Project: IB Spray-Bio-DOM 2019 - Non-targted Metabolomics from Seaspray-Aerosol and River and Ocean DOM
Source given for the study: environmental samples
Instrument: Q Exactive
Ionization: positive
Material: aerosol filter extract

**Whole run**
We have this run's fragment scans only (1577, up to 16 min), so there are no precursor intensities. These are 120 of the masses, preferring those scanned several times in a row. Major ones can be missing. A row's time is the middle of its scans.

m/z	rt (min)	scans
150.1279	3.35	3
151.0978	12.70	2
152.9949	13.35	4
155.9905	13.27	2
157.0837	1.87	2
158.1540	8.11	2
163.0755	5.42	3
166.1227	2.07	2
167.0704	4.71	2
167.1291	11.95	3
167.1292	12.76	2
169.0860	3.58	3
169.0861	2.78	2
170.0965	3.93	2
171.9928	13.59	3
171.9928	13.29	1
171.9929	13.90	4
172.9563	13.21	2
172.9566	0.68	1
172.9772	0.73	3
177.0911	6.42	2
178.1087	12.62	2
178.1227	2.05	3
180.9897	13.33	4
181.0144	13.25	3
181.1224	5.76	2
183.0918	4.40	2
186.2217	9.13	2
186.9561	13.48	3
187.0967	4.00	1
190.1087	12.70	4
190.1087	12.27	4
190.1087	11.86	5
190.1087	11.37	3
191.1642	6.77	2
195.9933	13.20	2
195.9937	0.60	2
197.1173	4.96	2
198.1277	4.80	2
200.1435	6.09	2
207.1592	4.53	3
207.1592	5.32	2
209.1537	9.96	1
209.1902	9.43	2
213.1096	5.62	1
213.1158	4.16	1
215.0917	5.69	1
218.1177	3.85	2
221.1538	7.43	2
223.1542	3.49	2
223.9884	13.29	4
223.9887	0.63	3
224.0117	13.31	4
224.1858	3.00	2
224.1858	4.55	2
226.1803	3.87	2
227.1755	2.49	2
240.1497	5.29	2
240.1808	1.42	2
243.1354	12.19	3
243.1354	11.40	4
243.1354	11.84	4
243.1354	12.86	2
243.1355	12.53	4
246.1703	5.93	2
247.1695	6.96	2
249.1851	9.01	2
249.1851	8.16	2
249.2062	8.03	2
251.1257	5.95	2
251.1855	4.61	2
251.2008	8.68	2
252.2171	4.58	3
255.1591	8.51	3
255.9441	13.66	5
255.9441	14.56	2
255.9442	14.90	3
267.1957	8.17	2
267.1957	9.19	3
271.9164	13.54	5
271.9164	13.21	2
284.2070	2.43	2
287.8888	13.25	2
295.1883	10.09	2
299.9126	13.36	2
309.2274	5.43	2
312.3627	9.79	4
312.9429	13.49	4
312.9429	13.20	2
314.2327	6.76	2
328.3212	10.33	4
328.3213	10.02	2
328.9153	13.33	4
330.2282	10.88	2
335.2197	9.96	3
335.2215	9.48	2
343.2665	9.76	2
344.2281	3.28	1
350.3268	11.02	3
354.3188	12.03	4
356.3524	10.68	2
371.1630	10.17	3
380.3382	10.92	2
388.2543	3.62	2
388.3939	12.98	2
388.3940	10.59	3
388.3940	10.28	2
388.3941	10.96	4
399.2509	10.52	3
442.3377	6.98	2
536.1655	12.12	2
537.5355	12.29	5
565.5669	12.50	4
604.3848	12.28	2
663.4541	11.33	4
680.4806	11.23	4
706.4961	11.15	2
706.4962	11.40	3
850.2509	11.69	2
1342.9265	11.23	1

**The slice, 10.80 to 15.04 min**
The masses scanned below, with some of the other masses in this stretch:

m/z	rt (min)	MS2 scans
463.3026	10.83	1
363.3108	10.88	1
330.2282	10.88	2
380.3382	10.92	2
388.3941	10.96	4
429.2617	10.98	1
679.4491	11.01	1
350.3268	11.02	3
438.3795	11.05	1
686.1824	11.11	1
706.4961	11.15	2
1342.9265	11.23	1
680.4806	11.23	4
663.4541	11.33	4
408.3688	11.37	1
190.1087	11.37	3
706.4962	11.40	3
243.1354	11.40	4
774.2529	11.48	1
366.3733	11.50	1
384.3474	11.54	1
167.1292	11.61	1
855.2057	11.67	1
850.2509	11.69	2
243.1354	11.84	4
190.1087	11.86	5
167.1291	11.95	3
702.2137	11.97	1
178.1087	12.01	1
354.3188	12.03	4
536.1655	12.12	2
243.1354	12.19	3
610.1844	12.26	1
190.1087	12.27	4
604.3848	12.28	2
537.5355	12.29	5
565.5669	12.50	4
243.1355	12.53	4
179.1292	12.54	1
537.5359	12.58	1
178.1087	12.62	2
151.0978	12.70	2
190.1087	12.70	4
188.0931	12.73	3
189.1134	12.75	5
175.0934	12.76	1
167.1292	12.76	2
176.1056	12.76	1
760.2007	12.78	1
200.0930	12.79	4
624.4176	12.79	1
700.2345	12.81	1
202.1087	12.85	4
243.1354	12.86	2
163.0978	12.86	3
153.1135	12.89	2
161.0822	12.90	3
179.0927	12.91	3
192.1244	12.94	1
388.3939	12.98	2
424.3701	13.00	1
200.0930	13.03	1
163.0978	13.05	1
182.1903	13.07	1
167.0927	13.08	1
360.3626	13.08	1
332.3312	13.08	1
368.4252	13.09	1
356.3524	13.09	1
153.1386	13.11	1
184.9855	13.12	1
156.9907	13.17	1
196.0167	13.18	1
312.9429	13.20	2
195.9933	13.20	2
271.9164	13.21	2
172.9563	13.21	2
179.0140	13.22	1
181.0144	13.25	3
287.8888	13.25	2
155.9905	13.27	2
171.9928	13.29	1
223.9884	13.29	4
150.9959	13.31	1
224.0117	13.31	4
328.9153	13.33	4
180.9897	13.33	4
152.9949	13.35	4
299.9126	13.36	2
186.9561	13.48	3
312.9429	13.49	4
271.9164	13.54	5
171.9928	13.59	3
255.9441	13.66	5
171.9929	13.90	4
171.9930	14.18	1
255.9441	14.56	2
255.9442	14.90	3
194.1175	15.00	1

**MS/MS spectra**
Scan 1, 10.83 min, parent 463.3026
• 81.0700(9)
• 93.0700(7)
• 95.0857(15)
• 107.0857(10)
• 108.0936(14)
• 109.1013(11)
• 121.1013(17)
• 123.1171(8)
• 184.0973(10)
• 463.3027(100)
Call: Tentative composition C25H44NaO6+. This ion alone may not settle the call.
Peaks: 81.0700 C6H9+ | 93.0700 C7H9+ | 95.0857 C7H11+ | 107.0857 C8H11+ | 109.1013 C8H13+ | 121.1013 C9H13+ | 123.1171 C9H15+ | 463.3027 precursor

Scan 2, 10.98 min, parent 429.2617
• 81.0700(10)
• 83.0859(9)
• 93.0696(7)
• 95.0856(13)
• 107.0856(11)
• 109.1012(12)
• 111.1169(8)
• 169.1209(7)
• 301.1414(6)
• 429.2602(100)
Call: C24H38NaO5+; most likely C24H38O5 as [M+Na]+. No structure assigned. This scan alone may not settle the call.
Peaks: 81.0700 C6H9+ | 83.0859 C6H11+ | 93.0696 C7H9+ | 95.0856 C7H11+ | 107.0856 C8H11+ | 109.1012 C8H13+ | 111.1169 C8H15+ | 169.1209 C8H18NaO2+ | 301.1414 C16H22NaO4+ | 429.2602 precursor

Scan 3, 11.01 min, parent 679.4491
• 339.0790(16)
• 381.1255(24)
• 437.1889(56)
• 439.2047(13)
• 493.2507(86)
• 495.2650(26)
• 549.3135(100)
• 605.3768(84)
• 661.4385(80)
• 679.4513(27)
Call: Mass differences fit H2O to 661.4385. Candidate ion formulas, none certain: C32H63N4O11+, score 0.37.

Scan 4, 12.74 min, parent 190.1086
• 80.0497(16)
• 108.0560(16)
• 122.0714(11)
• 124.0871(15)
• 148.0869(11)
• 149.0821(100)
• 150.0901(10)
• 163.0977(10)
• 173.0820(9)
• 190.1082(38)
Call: Ion formula C9H12N5+; adduct and structure open.
Peaks: 80.0497 C5H6N+ | 108.0560 C5H6N3+ (loss of C4H6N2) | 122.0714 C6H8N3+ (loss of C3H4N2) | 124.0871 C6H10N3+ (loss of C3H2N2) | 148.0869 C8H10N3+ (loss of CH2N2) | 149.0821 C7H9N4+ (loss of C2H3N) | 150.0901 C7H10N4+• | 163.0977 C8H11N4+ (loss of HCN) | 173.0820 C9H9N4+ (loss of NH3) | 190.1082 precursor

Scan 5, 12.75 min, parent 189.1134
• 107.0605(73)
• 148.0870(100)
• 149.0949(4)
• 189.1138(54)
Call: Ion formula C10H13N4+; adduct and structure open.
Peaks: 107.0605 C6H7N2+ (loss of C4H6N2) | 148.0870 C8H10N3+ (loss of C2H3N) | 189.1138 precursor

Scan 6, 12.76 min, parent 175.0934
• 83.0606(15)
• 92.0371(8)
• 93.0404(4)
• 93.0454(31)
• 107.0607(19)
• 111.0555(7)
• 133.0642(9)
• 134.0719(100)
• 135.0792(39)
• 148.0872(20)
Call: Not annotated.

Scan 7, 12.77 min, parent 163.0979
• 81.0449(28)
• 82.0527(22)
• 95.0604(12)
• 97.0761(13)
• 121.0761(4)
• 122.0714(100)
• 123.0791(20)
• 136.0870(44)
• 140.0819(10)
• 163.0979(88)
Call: Ion formula C8H11N4+; adduct and structure open.
Peaks: 81.0449 C4H5N2+ (loss of C4H6N2) | 95.0604 C5H7N2+ (loss of C3H4N2) | 97.0761 C5H9N2+ (loss of C3H2N2) | 121.0761 C7H9N2+ (loss of CH2N2) | 122.0714 C6H8N3+ (loss of C2H3N) | 123.0791 C6H9N3+• | 136.0870 C7H10N3+ (loss of HCN) | 163.0979 precursor

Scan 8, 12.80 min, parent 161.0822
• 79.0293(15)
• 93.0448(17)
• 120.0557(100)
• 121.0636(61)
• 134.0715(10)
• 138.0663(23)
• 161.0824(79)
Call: Ion formula C8H9N4+; adduct and structure open.
Peaks: 79.0293 C4H3N2+ (loss of C4H6N2) | 93.0448 C5H5N2+ (loss of C3H4N2) | 120.0557 C6H6N3+ (loss of C2H3N) | 121.0636 C6H7N3+• | 134.0715 C7H8N3+ (loss of HCN) | 161.0824 precursor

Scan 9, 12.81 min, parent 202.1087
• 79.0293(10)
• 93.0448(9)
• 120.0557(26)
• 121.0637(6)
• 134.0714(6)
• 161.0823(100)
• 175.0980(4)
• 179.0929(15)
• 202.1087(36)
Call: Ion formula C10H12N5+; adduct and structure open.
Peaks: 79.0293 C4H3N2+ | 93.0448 C5H5N2+ | 120.0557 C6H6N3+ (loss of C4H6N2) | 134.0714 C7H8N3+ (loss of C3H4N2) | 161.0823 C8H9N4+ (loss of C2H3N) | 175.0980 C9H11N4+ (loss of HCN) | 202.1087 precursor

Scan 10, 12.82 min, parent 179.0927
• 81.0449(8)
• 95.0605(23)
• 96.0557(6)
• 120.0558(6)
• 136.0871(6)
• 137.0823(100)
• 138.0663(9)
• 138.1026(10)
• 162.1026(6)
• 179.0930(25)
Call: Ion formula C8H11N4O+; adduct and structure open.
Peaks: 81.0449 C4H5N2+ (loss of C4H6N2O) | 95.0605 C5H7N2+ (loss of C3H4N2O) | 96.0557 C4H6N3+ (loss of C4H5NO) | 120.0558 C6H6N3+ (loss of C2H5NO) | 136.0871 C7H10N3+ (loss of HNCO) | 137.0823 C6H9N4+ (loss of C2H2O) | 138.0663 C6H8N3O+ (loss of C2H3N) | 179.0930 precursor

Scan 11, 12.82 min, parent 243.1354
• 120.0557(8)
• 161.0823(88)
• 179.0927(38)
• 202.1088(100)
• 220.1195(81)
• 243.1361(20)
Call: Ion formula C12H15N6+; adduct and structure open. This ion alone may not settle the call.
Peaks: 120.0557 C6H6N3+ | 161.0823 C8H9N4+ (loss of C4H6N2) | 202.1088 C10H12N5+ (loss of C2H3N) | 243.1361 precursor

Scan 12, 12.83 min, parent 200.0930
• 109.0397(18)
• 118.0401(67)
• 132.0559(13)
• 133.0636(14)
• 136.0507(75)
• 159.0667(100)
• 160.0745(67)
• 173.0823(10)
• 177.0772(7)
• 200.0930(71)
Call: Ion formula C10H10N5+; adduct and structure open.
Peaks: 118.0401 C6H4N3+ (loss of C4H6N2) | 132.0559 C7H6N3+ (loss of C3H4N2) | 133.0636 C7H7N3+• | 159.0667 C8H7N4+ (loss of C2H3N) | 160.0745 C8H8N4+• | 173.0823 C9H9N4+ (loss of HCN) | 200.0930 precursor

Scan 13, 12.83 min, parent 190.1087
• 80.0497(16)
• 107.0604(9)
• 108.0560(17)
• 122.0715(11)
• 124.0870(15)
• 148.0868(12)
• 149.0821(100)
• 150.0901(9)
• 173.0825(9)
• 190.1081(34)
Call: Ion formula C9H12N5+; adduct and structure open.
Peaks: 80.0497 C5H6N+ | 107.0604 C6H7N2+ (loss of C3H5N3) | 108.0560 C5H6N3+ (loss of C4H6N2) | 122.0715 C6H8N3+ (loss of C3H4N2) | 124.0870 C6H10N3+ (loss of C3H2N2) | 148.0868 C8H10N3+ (loss of CH2N2) | 149.0821 C7H9N4+ (loss of C2H3N) | 173.0825 C9H9N4+ (loss of NH3) | 190.1081 precursor

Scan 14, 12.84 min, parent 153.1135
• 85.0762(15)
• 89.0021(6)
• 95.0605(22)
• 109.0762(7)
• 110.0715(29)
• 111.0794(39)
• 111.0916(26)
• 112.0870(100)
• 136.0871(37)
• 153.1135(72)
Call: Ion formula C7H13N4+; adduct and structure open.
Peaks: 85.0762 C4H9N2+ (loss of C3H4N2) | 95.0605 C5H7N2+ (loss of C2H6N2) | 109.0762 C6H9N2+ (loss of CH4N2) | 110.0715 C5H8N3+ (loss of C2H5N) | 111.0916 C6H11N2+ (loss of CH2N2) | 112.0870 C5H10N3+ (loss of C2H3N) | 136.0871 C7H10N3+ (loss of NH3) | 153.1135 precursor

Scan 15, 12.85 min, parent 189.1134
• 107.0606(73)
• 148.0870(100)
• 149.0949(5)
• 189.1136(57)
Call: Ion formula C10H13N4+; adduct and structure open.
Peaks: 107.0606 C6H7N2+ (loss of C4H6N2) | 148.0870 C8H10N3+ (loss of C2H3N) | 189.1136 precursor

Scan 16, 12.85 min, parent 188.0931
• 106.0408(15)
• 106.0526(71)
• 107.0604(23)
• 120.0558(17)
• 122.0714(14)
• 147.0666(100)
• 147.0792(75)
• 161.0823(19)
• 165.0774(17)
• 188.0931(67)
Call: Ion formula C9H10N5+; adduct and structure open.
Peaks: 106.0408 C5H4N3+ (loss of C4H6N2) | 106.0526 C6H6N2+• | 107.0604 C6H7N2+ (loss of C3H3N3) | 120.0558 C6H6N3+ (loss of C3H4N2) | 122.0714 C6H8N3+ (loss of C3H2N2) | 147.0666 C7H7N4+ (loss of C2H3N) | 147.0792 C8H9N3+• | 161.0823 C8H9N4+ (loss of HCN) | 188.0931 precursor

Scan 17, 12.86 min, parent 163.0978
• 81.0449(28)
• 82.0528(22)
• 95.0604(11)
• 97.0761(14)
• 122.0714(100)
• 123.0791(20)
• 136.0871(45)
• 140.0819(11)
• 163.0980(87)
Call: Ion formula C8H11N4+; adduct and structure open.
Peaks: 81.0449 C4H5N2+ (loss of C4H6N2) | 95.0604 C5H7N2+ (loss of C3H4N2) | 97.0761 C5H9N2+ (loss of C3H2N2) | 122.0714 C6H8N3+ (loss of C2H3N) | 123.0791 C6H9N3+• | 136.0871 C7H10N3+ (loss of HCN) | 163.0980 precursor

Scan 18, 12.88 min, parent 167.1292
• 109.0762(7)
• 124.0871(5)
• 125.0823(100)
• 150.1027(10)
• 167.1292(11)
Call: C8H15N4+; most likely C8H14N4 as [M+H]+. No structure assigned.
Peaks: 109.0762 C6H9N2+ (loss of C2H6N2) | 124.0871 C6H10N3+ (loss of C2H5N) | 125.0823 C5H9N4+ (loss of C3H6) | 150.1027 C8H12N3+ (loss of NH3) | 167.1292 precursor

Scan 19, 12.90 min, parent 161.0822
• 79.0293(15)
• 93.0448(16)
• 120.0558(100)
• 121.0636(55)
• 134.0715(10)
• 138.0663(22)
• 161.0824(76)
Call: Ion formula C8H9N4+; adduct and structure open.
Peaks: 79.0293 C4H3N2+ (loss of C4H6N2) | 93.0448 C5H5N2+ (loss of C3H4N2) | 120.0558 C6H6N3+ (loss of C2H3N) | 121.0636 C6H7N3+• | 134.0715 C7H8N3+ (loss of HCN) | 161.0824 precursor

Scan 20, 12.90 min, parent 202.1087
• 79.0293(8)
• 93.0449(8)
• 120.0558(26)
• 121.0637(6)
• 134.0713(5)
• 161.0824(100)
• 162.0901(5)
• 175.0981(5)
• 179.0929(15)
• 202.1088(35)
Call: Ion formula C10H12N5+; adduct and structure open.
Peaks: 79.0293 C4H3N2+ | 93.0449 C5H5N2+ | 120.0558 C6H6N3+ (loss of C4H6N2) | 134.0713 C7H8N3+ (loss of C3H4N2) | 161.0824 C8H9N4+ (loss of C2H3N) | 175.0981 C9H11N4+ (loss of HCN) | 202.1088 precursor

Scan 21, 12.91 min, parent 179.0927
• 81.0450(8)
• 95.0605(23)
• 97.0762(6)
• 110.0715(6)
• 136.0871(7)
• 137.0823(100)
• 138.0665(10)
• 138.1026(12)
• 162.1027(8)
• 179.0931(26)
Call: Ion formula C8H11N4O+; adduct and structure open.
Peaks: 81.0450 C4H5N2+ (loss of C4H6N2O) | 95.0605 C5H7N2+ (loss of C3H4N2O) | 97.0762 C5H9N2+ (loss of C3H2N2O) | 110.0715 C5H8N3+ (loss of C3H3NO) | 136.0871 C7H10N3+ (loss of HNCO) | 137.0823 C6H9N4+ (loss of C2H2O) | 138.0665 C6H8N3O+ (loss of C2H3N) | 179.0931 precursor

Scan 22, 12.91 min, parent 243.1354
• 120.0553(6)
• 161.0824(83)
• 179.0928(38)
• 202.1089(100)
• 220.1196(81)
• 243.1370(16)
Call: Ion formula C12H15N6+; adduct and structure open. This ion alone may not settle the call.
Peaks: 120.0553 C6H6N3+ | 161.0824 C8H9N4+ (loss of C4H6N2) | 202.1089 C10H12N5+ (loss of C2H3N) | 243.1370 precursor

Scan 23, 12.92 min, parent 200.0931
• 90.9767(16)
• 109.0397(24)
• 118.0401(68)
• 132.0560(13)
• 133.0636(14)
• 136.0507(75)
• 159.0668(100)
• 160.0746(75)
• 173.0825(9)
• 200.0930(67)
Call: Ion formula C10H10N5+; adduct and structure open.
Peaks: 118.0401 C6H4N3+ (loss of C4H6N2) | 132.0560 C7H6N3+ (loss of C3H4N2) | 133.0636 C7H7N3+• | 159.0668 C8H7N4+ (loss of C2H3N) | 160.0746 C8H8N4+• | 173.0825 C9H9N4+ (loss of HCN) | 200.0930 precursor

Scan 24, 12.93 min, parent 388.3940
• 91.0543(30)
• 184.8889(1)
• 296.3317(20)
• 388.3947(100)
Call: [M]+ of C27H50N; a weak lead is N-Benzyldimethylstearyl ammonium, CCCCCCCCCCCCCCCCCC[N+](C)(C)Cc1ccccc1 or something close to it. Likely class: Benzene and substituted derivatives.
Peaks: 91.0543 C7H7+ | 296.3317 C20H42N+ (loss of C7H8) | 388.3947 precursor

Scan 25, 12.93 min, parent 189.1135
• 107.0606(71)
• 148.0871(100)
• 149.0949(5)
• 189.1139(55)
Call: Ion formula C10H13N4+; adduct and structure open.
Peaks: 107.0606 C6H7N2+ (loss of C4H6N2) | 148.0871 C8H10N3+ (loss of C2H3N) | 189.1139 precursor

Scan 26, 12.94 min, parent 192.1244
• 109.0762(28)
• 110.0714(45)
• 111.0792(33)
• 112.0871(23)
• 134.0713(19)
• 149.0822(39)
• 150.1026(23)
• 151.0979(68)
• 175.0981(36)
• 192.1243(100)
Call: Ion formula C9H14N5+; adduct and structure open.
Peaks: 109.0762 C6H9N2+ (loss of C3H5N3) | 110.0714 C5H8N3+ (loss of C4H6N2) | 112.0871 C5H10N3+ (loss of C4H4N2) | 134.0713 C7H8N3+ (loss of C2H6N2) | 149.0822 C7H9N4+ (loss of C2H5N) | 150.1026 C8H12N3+ (loss of CH2N2) | 151.0979 C7H11N4+ (loss of C2H3N) | 175.0981 C9H11N4+ (loss of NH3) | 192.1243 precursor

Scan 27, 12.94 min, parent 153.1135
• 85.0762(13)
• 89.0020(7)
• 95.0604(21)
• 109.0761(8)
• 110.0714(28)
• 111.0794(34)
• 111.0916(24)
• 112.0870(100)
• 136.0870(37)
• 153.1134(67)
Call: Ion formula C7H13N4+; adduct and structure open.
Peaks: 85.0762 C4H9N2+ (loss of C3H4N2) | 95.0604 C5H7N2+ (loss of C2H6N2) | 109.0761 C6H9N2+ (loss of CH4N2) | 110.0714 C5H8N3+ (loss of C2H5N) | 111.0916 C6H11N2+ (loss of CH2N2) | 112.0870 C5H10N3+ (loss of C2H3N) | 136.0870 C7H10N3+ (loss of NH3) | 153.1134 precursor

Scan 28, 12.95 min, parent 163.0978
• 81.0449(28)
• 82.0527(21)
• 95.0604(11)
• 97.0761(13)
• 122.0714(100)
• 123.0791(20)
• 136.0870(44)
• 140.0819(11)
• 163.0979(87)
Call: Ion formula C8H11N4+; adduct and structure open.
Peaks: 81.0449 C4H5N2+ (loss of C4H6N2) | 95.0604 C5H7N2+ (loss of C3H4N2) | 97.0761 C5H9N2+ (loss of C3H2N2) | 122.0714 C6H8N3+ (loss of C2H3N) | 123.0791 C6H9N3+• | 136.0870 C7H10N3+ (loss of HCN) | 163.0979 precursor

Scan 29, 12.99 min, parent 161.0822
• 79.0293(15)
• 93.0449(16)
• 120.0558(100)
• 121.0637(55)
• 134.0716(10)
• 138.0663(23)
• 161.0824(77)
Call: Ion formula C8H9N4+; adduct and structure open.
Peaks: 79.0293 C4H3N2+ (loss of C4H6N2) | 93.0449 C5H5N2+ (loss of C3H4N2) | 120.0558 C6H6N3+ (loss of C2H3N) | 121.0637 C6H7N3+• | 134.0716 C7H8N3+ (loss of HCN) | 161.0824 precursor

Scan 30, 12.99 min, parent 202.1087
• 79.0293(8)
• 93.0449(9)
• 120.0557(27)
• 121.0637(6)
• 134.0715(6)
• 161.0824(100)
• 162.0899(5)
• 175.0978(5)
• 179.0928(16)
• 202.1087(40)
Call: Ion formula C10H12N5+; adduct and structure open.
Peaks: 79.0293 C4H3N2+ | 93.0449 C5H5N2+ | 120.0557 C6H6N3+ (loss of C4H6N2) | 134.0715 C7H8N3+ (loss of C3H4N2) | 161.0824 C8H9N4+ (loss of C2H3N) | 175.0978 C9H11N4+ (loss of HCN) | 202.1087 precursor

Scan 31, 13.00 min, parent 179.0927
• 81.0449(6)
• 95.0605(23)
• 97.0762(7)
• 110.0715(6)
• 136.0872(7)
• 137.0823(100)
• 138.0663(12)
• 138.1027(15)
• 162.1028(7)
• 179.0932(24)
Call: Ion formula C8H11N4O+; adduct and structure open.
Peaks: 81.0449 C4H5N2+ (loss of C4H6N2O) | 95.0605 C5H7N2+ (loss of C3H4N2O) | 97.0762 C5H9N2+ (loss of C3H2N2O) | 110.0715 C5H8N3+ (loss of C3H3NO) | 136.0872 C7H10N3+ (loss of HNCO) | 137.0823 C6H9N4+ (loss of C2H2O) | 138.0663 C6H8N3O+ (loss of C2H3N) | 179.0932 precursor

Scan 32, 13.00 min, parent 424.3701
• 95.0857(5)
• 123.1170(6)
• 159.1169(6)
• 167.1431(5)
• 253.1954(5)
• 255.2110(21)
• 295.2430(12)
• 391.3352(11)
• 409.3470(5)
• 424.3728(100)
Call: Fragments with one fitting formula: 167.1431 C11H19O+, 159.1169 C12H15+, 123.1170 C9H15+, 95.0857 C7H11+.

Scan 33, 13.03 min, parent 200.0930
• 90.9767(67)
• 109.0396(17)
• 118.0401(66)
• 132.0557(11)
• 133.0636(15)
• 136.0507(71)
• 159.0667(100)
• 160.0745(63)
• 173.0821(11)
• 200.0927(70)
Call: Ion formula C10H10N5+; adduct and structure open.
Peaks: 118.0401 C6H4N3+ (loss of C4H6N2) | 132.0557 C7H6N3+ (loss of C3H4N2) | 133.0636 C7H7N3+• | 159.0667 C8H7N4+ (loss of C2H3N) | 160.0745 C8H8N4+• | 173.0821 C9H9N4+ (loss of HCN) | 200.0927 precursor

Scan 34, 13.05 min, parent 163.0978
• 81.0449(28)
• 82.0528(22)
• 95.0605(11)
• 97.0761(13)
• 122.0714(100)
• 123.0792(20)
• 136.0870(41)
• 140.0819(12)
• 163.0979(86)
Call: Ion formula C8H11N4+; adduct and structure open.
Peaks: 81.0449 C4H5N2+ (loss of C4H6N2) | 95.0605 C5H7N2+ (loss of C3H4N2) | 97.0761 C5H9N2+ (loss of C3H2N2) | 122.0714 C6H8N3+ (loss of C2H3N) | 123.0792 C6H9N3+• | 136.0870 C7H10N3+ (loss of HCN) | 163.0979 precursor

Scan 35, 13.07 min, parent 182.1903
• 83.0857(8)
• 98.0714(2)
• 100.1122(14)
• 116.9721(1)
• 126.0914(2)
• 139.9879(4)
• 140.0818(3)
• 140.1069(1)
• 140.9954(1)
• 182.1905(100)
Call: Ion formula C12H24N+; adduct and structure open.
Peaks: 83.0857 C6H11+ (loss of C6H13N) | 100.1122 C6H14N+ (loss of C6H10) | 182.1905 precursor

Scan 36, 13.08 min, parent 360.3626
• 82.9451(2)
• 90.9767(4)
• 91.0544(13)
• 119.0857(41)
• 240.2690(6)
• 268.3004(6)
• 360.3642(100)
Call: Ion formula C25H46N+; adduct and structure open.
Peaks: 91.0544 C7H7+ | 119.0857 C9H11+ | 240.2690 C16H34N+ | 268.3004 C18H38N+ (loss of C7H8) | 360.3642 precursor

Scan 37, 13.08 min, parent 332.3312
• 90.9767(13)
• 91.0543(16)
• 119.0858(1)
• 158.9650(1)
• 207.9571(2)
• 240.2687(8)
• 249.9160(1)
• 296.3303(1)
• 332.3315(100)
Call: C23H42N+; most likely C23H42N as [M]+. No structure assigned. Likely class: Benzene and substituted derivatives.
Peaks: 91.0543 C7H7+ | 119.0858 C9H11+ | 240.2687 C16H34N+ (loss of C7H8) | 332.3315 precursor

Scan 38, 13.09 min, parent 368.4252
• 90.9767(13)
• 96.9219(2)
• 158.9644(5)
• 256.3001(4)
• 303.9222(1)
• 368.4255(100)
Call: Tentative composition C25H54N+.

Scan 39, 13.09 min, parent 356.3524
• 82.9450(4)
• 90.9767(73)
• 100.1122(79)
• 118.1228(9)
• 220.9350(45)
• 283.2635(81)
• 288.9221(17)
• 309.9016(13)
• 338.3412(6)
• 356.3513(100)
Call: Ion formula C22H46NO2+; adduct and structure open.
Ranked candidates for C22H45NO2 [M+H]+: 2-(diethylamino)ethyl hexadecanoate, CCCCCCCCCCCCCCCC(=O)OCCN(CC)CC (0.16) | 6-aminohexyl hexadecanoate, CCCCCCCCCCCCCCCC(=O)OCCCCCCN (0.06) | CCCCCCCCCCCCCCCC(=O)OCCNCC(C)C (in silico) (0.03) | other (0.75)
Peaks: 100.1122 C6H14N+ | 118.1228 C6H16NO+ | 283.2635 C18H35O2+ (loss of C4H11N) | 338.3412 C22H44NO+ (loss of H2O) | 356.3513 precursor

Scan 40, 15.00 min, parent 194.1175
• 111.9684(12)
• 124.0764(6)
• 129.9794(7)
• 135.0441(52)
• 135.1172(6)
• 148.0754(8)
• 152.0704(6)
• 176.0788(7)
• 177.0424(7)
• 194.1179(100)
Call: C11H16NO2+; most likely C11H15NO2 as [M+H]+. No structure assigned.
Peaks: 124.0764 C7H10NO+ (loss of C4H6O) | 135.0441 C8H7O2+ (loss of C3H9N) | 135.1172 C10H15+ (loss of CHNO2) | 148.0754 C9H10NO+ (loss of C2H6O) | 152.0704 C8H10NO2+ (loss of C3H6) | 194.1179 precursor

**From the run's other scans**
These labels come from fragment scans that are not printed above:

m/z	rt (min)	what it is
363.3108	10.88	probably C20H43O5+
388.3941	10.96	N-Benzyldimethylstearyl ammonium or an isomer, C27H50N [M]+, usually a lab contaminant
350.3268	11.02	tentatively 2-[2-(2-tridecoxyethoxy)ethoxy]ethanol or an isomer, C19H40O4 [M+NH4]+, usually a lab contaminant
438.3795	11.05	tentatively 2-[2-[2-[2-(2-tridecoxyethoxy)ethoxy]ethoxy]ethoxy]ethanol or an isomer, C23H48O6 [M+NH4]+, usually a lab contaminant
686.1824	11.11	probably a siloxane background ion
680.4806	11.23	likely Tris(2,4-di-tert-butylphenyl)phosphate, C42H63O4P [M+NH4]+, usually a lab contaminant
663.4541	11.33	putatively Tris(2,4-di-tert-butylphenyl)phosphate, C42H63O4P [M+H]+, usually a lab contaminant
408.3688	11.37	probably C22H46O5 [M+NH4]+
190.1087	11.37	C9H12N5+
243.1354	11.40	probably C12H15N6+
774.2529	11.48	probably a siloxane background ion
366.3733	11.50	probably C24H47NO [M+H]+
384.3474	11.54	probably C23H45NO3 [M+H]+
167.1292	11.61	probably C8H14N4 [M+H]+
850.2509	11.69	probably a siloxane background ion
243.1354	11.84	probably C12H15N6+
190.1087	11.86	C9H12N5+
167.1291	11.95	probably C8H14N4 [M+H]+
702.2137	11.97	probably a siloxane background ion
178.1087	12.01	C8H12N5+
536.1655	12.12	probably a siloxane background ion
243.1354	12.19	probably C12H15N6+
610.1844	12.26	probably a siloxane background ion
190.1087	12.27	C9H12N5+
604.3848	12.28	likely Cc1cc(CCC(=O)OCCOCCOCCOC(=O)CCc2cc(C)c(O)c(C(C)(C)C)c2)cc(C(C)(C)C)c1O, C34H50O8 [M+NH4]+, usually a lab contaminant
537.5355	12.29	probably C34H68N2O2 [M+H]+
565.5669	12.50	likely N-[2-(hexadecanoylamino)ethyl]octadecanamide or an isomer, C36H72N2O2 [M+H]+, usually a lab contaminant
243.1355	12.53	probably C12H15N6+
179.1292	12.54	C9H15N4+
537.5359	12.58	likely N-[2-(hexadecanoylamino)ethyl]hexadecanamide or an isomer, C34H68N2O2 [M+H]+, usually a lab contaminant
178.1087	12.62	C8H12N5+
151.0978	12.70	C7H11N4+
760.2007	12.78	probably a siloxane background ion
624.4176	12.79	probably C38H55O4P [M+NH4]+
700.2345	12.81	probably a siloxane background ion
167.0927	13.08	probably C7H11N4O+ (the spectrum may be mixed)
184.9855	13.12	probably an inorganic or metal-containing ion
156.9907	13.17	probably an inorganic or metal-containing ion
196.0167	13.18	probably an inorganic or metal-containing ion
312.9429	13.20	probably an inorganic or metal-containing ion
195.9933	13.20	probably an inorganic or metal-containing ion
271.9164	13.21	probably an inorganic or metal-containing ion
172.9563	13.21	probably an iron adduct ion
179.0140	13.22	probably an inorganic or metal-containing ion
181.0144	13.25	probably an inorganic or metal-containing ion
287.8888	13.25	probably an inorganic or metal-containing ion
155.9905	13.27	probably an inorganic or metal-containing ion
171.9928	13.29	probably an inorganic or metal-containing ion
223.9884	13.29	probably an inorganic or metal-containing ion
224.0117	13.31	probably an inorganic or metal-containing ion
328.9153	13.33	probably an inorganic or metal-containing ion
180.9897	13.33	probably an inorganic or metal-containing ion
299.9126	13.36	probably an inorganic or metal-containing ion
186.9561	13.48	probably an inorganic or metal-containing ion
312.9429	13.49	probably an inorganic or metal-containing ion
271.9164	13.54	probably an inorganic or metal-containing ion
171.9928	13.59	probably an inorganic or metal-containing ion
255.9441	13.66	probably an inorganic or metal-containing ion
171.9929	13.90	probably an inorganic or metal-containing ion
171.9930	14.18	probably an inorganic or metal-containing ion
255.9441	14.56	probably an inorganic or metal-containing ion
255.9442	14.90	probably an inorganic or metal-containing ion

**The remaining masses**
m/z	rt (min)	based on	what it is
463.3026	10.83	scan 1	tentatively C25H44NaO6+
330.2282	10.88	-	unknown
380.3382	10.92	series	likely an ethoxylated polymer, in a series with steps of C2H4O
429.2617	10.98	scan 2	probably C24H38O5 [M+Na]+
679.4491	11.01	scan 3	unknown
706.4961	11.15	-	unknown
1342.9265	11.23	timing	probably [2M+NH4]+ of the molecule that gives 680.4806 (likely Tris(2,4-di-tert-butylphenyl)phosphate), usually a lab contaminant
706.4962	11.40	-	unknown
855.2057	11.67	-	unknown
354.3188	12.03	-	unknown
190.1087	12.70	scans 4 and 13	C9H12N5+
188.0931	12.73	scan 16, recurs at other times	C9H10N5+ (perhaps background, or a peak's tail)
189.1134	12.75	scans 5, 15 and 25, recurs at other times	C10H13N4+ (perhaps background, or a peak's tail)
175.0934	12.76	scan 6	unknown
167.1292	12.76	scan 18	probably C8H14N4 [M+H]+
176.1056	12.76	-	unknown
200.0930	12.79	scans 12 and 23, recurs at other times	C10H10N5+ (perhaps background, or a peak's tail)
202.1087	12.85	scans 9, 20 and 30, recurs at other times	C10H12N5+ (perhaps background, or a peak's tail)
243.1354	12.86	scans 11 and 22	probably C12H15N6+
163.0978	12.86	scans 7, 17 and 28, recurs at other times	C8H11N4+ (perhaps background, or a peak's tail)
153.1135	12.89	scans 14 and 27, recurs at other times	C7H13N4+ (perhaps background, or a peak's tail)
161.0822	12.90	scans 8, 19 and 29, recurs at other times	C8H9N4+ (perhaps background, or a peak's tail)
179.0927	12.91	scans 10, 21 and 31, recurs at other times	C8H11N4O+ (perhaps background, or a peak's tail)
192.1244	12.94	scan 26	C9H14N5+
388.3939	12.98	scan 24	tentatively N-Benzyldimethylstearyl ammonium or an isomer, C27H50N [M]+, usually a lab contaminant
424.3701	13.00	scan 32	unknown
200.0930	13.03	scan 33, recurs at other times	C10H10N5+ (perhaps background, or a peak's tail)
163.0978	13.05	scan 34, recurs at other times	C8H11N4+ (perhaps background, or a peak's tail)
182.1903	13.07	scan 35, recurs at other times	C12H24N+ (perhaps background, or a peak's tail)
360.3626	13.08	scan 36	C25H46N+
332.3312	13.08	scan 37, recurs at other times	probably C23H42N [M]+ (perhaps background, or a peak's tail)
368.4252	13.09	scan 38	tentatively C25H54N+
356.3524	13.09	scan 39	C22H46NO2+
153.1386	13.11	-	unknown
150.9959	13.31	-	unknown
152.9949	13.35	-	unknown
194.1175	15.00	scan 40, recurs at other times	probably C11H15NO2 [M+H]+ (perhaps background, or a peak's tail)

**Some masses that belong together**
- At 11.23 min, 2 masses probably come from one molecule, likely Tris(2,4-di-tert-butylphenyl)phosphate (C42H63O4P), usually a lab contaminant: 680.4806 [M+NH4]+ and 1342.9265 [2M+NH4]+.